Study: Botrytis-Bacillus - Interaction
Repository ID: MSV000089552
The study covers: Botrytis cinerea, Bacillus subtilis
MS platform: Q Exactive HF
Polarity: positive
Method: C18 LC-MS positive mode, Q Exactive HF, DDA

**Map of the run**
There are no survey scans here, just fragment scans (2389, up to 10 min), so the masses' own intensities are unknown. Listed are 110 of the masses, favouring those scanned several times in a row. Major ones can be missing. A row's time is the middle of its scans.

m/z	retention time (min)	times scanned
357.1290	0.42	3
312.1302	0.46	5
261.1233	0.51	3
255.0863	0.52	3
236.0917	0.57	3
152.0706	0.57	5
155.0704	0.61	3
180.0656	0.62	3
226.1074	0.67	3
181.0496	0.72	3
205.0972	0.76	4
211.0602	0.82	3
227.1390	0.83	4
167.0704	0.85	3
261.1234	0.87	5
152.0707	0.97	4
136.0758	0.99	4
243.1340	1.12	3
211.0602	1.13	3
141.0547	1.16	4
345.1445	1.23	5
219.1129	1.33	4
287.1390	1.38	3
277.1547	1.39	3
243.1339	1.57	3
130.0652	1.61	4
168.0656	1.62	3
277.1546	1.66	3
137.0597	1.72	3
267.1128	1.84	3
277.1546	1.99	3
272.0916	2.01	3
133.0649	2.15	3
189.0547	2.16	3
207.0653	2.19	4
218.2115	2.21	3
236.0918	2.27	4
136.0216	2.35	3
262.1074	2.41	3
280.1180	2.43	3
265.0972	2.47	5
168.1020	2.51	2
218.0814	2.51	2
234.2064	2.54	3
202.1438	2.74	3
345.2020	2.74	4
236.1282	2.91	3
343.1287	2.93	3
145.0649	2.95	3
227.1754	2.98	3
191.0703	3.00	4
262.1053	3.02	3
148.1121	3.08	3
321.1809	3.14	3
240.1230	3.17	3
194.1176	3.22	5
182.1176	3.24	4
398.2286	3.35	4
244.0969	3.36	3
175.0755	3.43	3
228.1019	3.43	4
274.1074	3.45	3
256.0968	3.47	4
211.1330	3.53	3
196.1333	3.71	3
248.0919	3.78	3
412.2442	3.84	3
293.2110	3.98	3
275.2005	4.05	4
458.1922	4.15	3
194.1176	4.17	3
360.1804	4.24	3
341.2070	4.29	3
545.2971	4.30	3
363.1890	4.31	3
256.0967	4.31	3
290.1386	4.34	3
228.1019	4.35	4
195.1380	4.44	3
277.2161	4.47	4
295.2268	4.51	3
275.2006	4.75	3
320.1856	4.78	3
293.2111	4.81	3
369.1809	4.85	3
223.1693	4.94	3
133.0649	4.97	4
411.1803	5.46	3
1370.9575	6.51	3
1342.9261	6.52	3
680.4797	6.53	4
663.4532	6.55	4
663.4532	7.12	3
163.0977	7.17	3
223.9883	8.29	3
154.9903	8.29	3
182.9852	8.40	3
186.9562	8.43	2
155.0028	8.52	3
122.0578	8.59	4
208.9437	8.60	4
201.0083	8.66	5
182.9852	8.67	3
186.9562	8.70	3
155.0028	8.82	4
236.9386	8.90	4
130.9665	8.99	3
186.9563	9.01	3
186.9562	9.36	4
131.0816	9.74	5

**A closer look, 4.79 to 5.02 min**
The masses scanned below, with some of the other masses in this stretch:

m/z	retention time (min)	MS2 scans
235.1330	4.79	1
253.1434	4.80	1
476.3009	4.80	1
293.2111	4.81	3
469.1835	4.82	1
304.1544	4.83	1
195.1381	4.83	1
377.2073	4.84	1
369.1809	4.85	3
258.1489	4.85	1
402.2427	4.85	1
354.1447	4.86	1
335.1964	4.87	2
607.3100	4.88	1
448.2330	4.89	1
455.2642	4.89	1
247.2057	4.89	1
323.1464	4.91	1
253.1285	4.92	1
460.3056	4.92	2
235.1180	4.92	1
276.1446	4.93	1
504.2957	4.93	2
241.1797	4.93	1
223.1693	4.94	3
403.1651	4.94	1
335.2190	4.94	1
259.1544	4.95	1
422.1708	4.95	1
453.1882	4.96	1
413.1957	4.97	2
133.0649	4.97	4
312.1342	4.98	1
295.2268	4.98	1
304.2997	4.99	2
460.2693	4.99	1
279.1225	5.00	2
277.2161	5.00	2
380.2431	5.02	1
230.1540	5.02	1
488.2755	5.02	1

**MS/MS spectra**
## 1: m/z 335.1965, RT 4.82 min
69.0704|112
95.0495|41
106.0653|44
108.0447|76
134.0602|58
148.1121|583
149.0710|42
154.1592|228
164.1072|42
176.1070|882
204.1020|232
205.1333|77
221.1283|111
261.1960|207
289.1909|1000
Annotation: Ion C18H27N2O4+, likely [M+H]+ of C18H26N2O4; structure open. Estimated probability 0.86.
Fragment ions:
69.0704 C5H9+
95.0495 C6H7O+
106.0653 C7H8N+
108.0447 C6H6NO+
134.0602 C8H8NO+
148.1121 C10H14N+
149.0710 C8H9N2O+
154.1592 C10H20N+
164.1072 C10H14NO+
176.1070 C11H14NO+
204.1020 C12H14NO2+
205.1333 C12H17N2O+
221.1283 C12H17N2O2+
261.1960 C16H25N2O+
289.1909 C17H25N2O2+

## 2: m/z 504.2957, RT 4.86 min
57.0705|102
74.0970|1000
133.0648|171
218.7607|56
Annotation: Tentative formulas, best first: C28H42NO7+ 0.67. Under C28H42NO7+: assigned ions: 133.0648 C9H9O+, 57.0705 C4H9+. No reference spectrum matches.

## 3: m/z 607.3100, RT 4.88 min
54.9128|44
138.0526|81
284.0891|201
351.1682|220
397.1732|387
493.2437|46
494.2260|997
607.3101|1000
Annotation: Tentative formulas, best first: C31H44N4NaO7+ 0.11. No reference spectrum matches.

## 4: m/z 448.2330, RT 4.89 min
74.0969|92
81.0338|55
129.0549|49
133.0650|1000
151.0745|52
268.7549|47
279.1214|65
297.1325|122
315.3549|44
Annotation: Ion C24H34NO7+, likely [M+NH4]+ of C24H30O7; structure open. Estimated probability 0.95.
Fragment ions:
81.0338 C5H5O+
129.0549 C6H9O3+
133.0650 C9H9O+

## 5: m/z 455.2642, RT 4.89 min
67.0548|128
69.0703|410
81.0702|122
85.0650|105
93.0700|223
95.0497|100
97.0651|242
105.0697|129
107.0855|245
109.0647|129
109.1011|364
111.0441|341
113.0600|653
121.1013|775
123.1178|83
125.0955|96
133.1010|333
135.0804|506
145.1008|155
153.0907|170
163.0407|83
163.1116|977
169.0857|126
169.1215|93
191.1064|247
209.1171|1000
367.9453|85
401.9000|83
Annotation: Ion C24H39O8+, likely [M+H]+ of C24H38O8; structure open. Estimated probability 0.76.
Fragment ions:
67.0548 C5H7+
69.0703 C5H9+
81.0702 C6H9+
85.0650 C5H9O+
93.0700 C7H9+
95.0497 C6H7O+
97.0651 C6H9O+
105.0697 C8H9+
107.0855 C8H11+
109.0647 C7H9O+
109.1011 C8H13+
111.0441 C6H7O2+
113.0600 C6H9O2+
121.1013 C9H13+
123.1178 C9H15+
125.0955 C8H13O+
133.1010 C10H13+
135.0804 C9H11O+
145.1008 C11H13+
153.0907 C9H13O2+
163.1116 C11H15O+
169.0857 C9H13O3+
191.1064 C12H15O2+
209.1171 C12H17O3+
Chance of each structure:
Botcinin b, CCCCCCC(O)C=CC(=O)OC1C(C)OC2(C)C(OC(C)=O)C(C)C(=O)OC2C1C as [M+H]+ 11%
CCCCCCC(O)C=CC(=O)OC1C(C)C(O)C2(C)OC1(C)C1(C)OC(=O)C(C)C2O1 as [M+H]+ 6%
3-O-acetylhomobotcinolide, CCCCCCC(O)C=CC(=O)OC1C(C)OC(=O)C(C)C(OC(C)=O)C(C)(O)C(O)C1C as [M+H-H2O]+ 4%
other 79%

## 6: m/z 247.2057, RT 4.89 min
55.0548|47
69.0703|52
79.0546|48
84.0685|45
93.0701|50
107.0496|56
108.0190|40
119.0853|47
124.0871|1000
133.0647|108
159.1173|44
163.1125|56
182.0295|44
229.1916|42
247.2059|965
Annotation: Best ion formula, uncertain: C17H27O+.

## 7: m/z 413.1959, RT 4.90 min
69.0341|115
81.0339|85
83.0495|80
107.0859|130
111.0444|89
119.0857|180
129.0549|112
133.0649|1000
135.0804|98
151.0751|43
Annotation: Best ion formula, uncertain: C24H29O6+. Estimated probability 0.66.
Fragment ions:
69.0341 C4H5O+
81.0339 C5H5O+
83.0495 C5H7O+
107.0859 C8H11+
111.0444 C6H7O2+
119.0857 C9H11+
129.0549 C6H9O3+
133.0649 C9H9O+
135.0804 C9H11O+
151.0751 C9H11O2+

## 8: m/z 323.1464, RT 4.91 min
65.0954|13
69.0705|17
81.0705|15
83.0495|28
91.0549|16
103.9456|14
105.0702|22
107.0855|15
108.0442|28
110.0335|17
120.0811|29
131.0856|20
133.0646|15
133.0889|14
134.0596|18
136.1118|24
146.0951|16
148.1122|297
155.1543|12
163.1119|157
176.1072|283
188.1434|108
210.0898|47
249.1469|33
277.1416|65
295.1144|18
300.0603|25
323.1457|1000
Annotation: Losses from the precursor: CH2O2 to 277.1416, C2H2O3 to 249.1469. By mass alone: 163.1119 C11H15O+, 148.1122 C10H14N+, 131.0856 C10H11+, 120.0811 C8H10N+, 108.0442 C6H6NO+, 105.0702 C8H9+, 91.0549 C7H7+, 83.0495 C5H7O+, 69.0705 C5H9+. No formula scored well. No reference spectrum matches.

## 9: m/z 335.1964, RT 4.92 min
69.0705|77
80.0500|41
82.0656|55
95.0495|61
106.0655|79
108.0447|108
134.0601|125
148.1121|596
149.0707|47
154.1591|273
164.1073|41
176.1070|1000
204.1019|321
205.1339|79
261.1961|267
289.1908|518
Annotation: Ion C18H27N2O4+, likely [M+H]+ of C18H26N2O4; structure open. Estimated probability 0.86. Class: Carboxylic acids and derivatives.
Fragment ions:
69.0705 C5H9+
80.0500 C5H6N+
82.0656 C5H8N+
95.0495 C6H7O+
106.0655 C7H8N+
108.0447 C6H6NO+
134.0601 C8H8NO+
148.1121 C10H14N+
149.0707 C8H9N2O+
154.1591 C10H20N+
164.1073 C10H14NO+
176.1070 C11H14NO+
204.1019 C12H14NO2+
205.1339 C12H17N2O+
261.1961 C16H25N2O+
289.1908 C17H25N2O2+

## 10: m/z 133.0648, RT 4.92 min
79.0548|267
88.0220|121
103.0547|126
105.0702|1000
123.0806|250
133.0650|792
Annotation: Ion formula C9H9O+; adduct and structure open. Estimated probability 1.00. Class: Benzene and substituted derivatives.
Fragment ions:
79.0548 C6H7+
103.0547 C8H7+
105.0702 C8H9+
133.0650 C9H9O+ (precursor)

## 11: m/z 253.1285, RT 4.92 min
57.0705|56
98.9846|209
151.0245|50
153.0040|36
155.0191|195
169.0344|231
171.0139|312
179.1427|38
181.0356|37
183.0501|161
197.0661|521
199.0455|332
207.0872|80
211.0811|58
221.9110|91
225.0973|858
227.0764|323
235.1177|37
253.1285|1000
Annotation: Losses from the precursor: C2H4 to 225.0973, C4H8 to 197.0661. No formula scored well. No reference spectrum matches.

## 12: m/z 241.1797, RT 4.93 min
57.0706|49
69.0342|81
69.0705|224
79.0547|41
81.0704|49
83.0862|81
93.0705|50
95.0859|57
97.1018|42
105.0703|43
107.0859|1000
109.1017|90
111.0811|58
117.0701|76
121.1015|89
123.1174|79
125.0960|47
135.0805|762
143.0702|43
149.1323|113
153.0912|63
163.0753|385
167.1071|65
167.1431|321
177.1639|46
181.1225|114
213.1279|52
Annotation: Ion formula C14H25O3+; adduct and structure open. Estimated probability 0.99.
Fragment ions:
57.0706 C4H9+
69.0342 C4H5O+
69.0705 C5H9+
79.0547 C6H7+
81.0704 C6H9+
83.0862 C6H11+
93.0705 C7H9+
95.0859 C7H11+
97.1018 C7H13+
105.0703 C8H9+
107.0859 C8H11+
109.1017 C8H13+
111.0811 C7H11O+
117.0701 C9H9+
121.1015 C9H13+
123.1174 C9H15+
125.0960 C8H13O+
143.0702 C7H11O3+
149.1323 C11H17+
153.0912 C9H13O2+
167.1071 C10H15O2+
167.1431 C11H19O+
177.1639 C13H21+
181.1225 C11H17O2+

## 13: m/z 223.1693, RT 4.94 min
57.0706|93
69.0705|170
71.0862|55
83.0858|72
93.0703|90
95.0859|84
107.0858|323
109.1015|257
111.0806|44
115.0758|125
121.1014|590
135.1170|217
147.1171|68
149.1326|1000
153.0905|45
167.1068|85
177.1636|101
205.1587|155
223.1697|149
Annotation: Ion formula C14H23O2+; adduct and structure open. Estimated probability 1.00.
Fragment ions:
57.0706 C4H9+
69.0705 C5H9+
71.0862 C5H11+
83.0858 C6H11+
93.0703 C7H9+
95.0859 C7H11+
107.0858 C8H11+
109.1015 C8H13+
111.0806 C7H11O+
115.0758 C6H11O2+
121.1014 C9H13+
135.1170 C10H15+
147.1171 C11H15+
149.1326 C11H17+
153.0905 C9H13O2+
167.1068 C10H15O2+
177.1636 C13H21+
205.1587 C14H21O+
223.1697 C14H23O2+ (precursor)

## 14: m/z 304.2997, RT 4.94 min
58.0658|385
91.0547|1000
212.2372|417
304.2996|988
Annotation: Benzododecinium, CCCCCCCCCCCC[N+](C)(C)Cc1ccccc1 or a close isomer (C21H38N, [M]+). Estimated probability 0.97.
Fragment ions:
58.0658 C3H8N+
91.0547 C7H7+
212.2372 C14H30N+
304.2996 C21H38N+ (precursor)

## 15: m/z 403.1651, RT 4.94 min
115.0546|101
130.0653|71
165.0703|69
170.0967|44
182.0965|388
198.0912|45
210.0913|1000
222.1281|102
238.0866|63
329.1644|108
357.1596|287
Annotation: Ion C24H23N2O4+, likely [M+H]+ of C24H22N2O4; structure open. Estimated probability 0.86. Class: Carboxylic acids and derivatives.
Fragment ions:
115.0546 C9H7+
130.0653 C9H8N+
165.0703 C13H9+
170.0967 C12H12N+
182.0965 C13H12N+
198.0912 C13H12NO+
210.0913 C14H12NO+
222.1281 C16H16N+
238.0866 C15H12NO2+
357.1596 C23H21N2O2+

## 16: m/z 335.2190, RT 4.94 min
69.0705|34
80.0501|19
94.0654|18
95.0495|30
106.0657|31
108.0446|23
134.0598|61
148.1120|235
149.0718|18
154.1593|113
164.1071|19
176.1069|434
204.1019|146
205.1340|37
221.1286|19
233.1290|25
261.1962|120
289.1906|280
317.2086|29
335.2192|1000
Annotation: By mass alone: 154.1593 C10H20N+, 148.1120 C10H14N+, 108.0446 C6H6NO+, 106.0657 C7H8N+, 95.0495 C6H7O+, 69.0705 C5H9+. No formula scored well. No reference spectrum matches.

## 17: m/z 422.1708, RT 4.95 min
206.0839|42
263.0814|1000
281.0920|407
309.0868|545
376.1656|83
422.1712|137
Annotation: Ion C23H24N3O5+, likely [M+H]+ of C23H23N3O5; structure open. Estimated probability 0.89.
Fragment ions:
263.0814 C16H11N2O2+
281.0920 C16H13N2O3+
309.0868 C17H13N2O4+
376.1656 C22H22N3O3+
422.1712 C23H24N3O5+ (precursor)
Chance of each structure for C23H23N3O5 [M+H]+:
CC(C)CC(NC(=O)c1cc2c([nH]c3ccccc32)c(-c2ccc(CO)o2)n1)C(=O)O (in silico) 11%
CCC(C)C(NC(=O)c1cc2c([nH]c3ccccc32)c(-c2ccc(CO)o2)n1)C(=O)O (in silico) 8%
other 81%

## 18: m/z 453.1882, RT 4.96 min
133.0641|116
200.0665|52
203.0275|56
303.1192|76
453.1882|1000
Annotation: Elutes with scan 4, and together they fit one molecule, C24H30O7, as [M+NH4]+ there and [M+Na]+ here. That would make the ion C24H30NaO7+.
Fragment ions:
133.0641 C9H9O+
453.1882 C24H30NaO7+ (precursor)

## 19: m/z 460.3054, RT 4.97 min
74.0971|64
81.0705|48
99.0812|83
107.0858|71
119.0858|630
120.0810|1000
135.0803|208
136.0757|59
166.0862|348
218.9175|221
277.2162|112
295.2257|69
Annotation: Ion C27H42NO5+, likely [M+H]+ of C27H41NO5; structure open. Estimated probability 0.77.
Fragment ions:
74.0971 C4H12N+
81.0705 C6H9+
99.0812 C6H11O+
107.0858 C8H11+
119.0858 C9H11+
120.0810 C8H10N+
135.0803 C9H11O+
136.0757 C8H10NO+
166.0862 C9H12NO2+
277.2162 C18H29O2+

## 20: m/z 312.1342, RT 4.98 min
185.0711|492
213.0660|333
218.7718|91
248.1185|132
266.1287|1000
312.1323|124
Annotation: Ion C17H18N3O3+, likely [M+H]+ of C17H17N3O3; structure open. Estimated probability 0.99.
Fragment ions:
185.0711 C11H9N2O+
213.0660 C12H9N2O2+
248.1185 C16H14N3+
266.1287 C16H16N3O+
312.1323 C17H18N3O3+ (precursor)
Chance of each structure for C17H17N3O3 [M+H]+:
CC(C)C(NC(=O)c1cc2c(cn1)[nH]c1ccccc12)C(=O)O 31%
CC(C)C(NC(=O)c1nccc2c1[nH]c1ccccc12)C(=O)O (in silico) 9%
other 60%

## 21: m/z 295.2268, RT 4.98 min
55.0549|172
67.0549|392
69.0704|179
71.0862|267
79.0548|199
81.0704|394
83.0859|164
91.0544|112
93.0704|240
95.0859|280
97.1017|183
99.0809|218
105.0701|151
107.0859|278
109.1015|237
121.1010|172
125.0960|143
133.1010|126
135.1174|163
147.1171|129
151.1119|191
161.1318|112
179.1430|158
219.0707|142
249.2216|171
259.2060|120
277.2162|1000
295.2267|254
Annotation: Ion formula C18H31O3+; adduct and structure open. Estimated probability 1.00.
Fragment ions:
55.0549 C4H7+
67.0549 C5H7+
69.0704 C5H9+
71.0862 C5H11+
79.0548 C6H7+
81.0704 C6H9+
83.0859 C6H11+
91.0544 C7H7+
93.0704 C7H9+
95.0859 C7H11+
97.1017 C7H13+
99.0809 C6H11O+
105.0701 C8H9+
107.0859 C8H11+
109.1015 C8H13+
121.1010 C9H13+
125.0960 C8H13O+
133.1010 C10H13+
135.1174 C10H15+
147.1171 C11H15+
151.1119 C10H15O+
161.1318 C12H17+
179.1430 C12H19O+
249.2216 C17H29O+
259.2060 C18H27O+
277.2162 C18H29O2+
295.2267 C18H31O3+ (precursor)

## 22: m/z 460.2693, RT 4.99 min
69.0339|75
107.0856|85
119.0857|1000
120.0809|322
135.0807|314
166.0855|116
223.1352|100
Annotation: Best ion formula, uncertain: C26H38NO6+. A better scan would help confirm this. Estimated probability 0.70.
Fragment ions:
69.0339 C4H5O+
107.0856 C8H11+
119.0857 C9H11+
135.0807 C9H11O+

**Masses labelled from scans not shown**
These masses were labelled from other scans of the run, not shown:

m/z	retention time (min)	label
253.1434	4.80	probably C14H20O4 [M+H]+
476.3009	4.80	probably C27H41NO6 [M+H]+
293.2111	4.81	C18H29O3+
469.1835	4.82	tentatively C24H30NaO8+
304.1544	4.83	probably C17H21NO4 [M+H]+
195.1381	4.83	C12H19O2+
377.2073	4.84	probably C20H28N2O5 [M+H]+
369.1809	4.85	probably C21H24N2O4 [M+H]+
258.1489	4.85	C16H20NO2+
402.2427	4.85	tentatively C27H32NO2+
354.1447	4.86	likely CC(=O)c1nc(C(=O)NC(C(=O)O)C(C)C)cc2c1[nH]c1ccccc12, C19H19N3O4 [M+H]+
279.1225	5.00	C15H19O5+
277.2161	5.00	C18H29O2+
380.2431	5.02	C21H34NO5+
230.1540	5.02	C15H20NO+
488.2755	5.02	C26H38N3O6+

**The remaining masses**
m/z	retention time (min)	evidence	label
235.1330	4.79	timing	probably [M+H-H2O]+ of the molecule that gives 253.1434 (C14H20O4)
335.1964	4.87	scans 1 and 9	probably C18H26N2O4 [M+H]+
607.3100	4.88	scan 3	not assigned
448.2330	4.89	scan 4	probably C24H30O7 [M+NH4]+
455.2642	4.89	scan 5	probably C24H38O8 [M+H]+
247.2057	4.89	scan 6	tentatively C17H27O+
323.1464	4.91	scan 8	not assigned
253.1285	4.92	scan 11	not assigned
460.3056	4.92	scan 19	probably C27H41NO5 [M+H]+
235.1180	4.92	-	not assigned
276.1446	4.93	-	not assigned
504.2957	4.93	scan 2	not assigned
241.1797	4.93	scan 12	C14H25O3+
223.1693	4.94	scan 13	C14H23O2+
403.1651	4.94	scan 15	probably C24H22N2O4 [M+H]+
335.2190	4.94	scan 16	not assigned
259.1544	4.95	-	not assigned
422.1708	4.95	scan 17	probably C23H23N3O5 [M+H]+
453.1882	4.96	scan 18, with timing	probably [M+Na]+ of the molecule that gives 448.2330 (C24H30O7)
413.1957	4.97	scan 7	tentatively C24H29O6+
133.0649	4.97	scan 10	C9H9O+
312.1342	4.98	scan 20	probably C17H17N3O3 [M+H]+
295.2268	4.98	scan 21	C18H31O3+
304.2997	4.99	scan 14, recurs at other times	Benzododecinium or an isomer, C21H38N [M]+, usually a lab contaminant (perhaps background, or a peak's tail)
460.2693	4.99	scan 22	tentatively C26H38NO6+

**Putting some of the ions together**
- At 4.80 min, 2 masses probably come from one molecule, C14H20O4: 253.1434 [M+H]+ and 235.1330 [M+H-H2O]+.
- At 4.89 min, 2 masses probably come from one molecule, C24H30O7: 448.2330 [M+NH4]+ and 453.1882 [M+Na]+.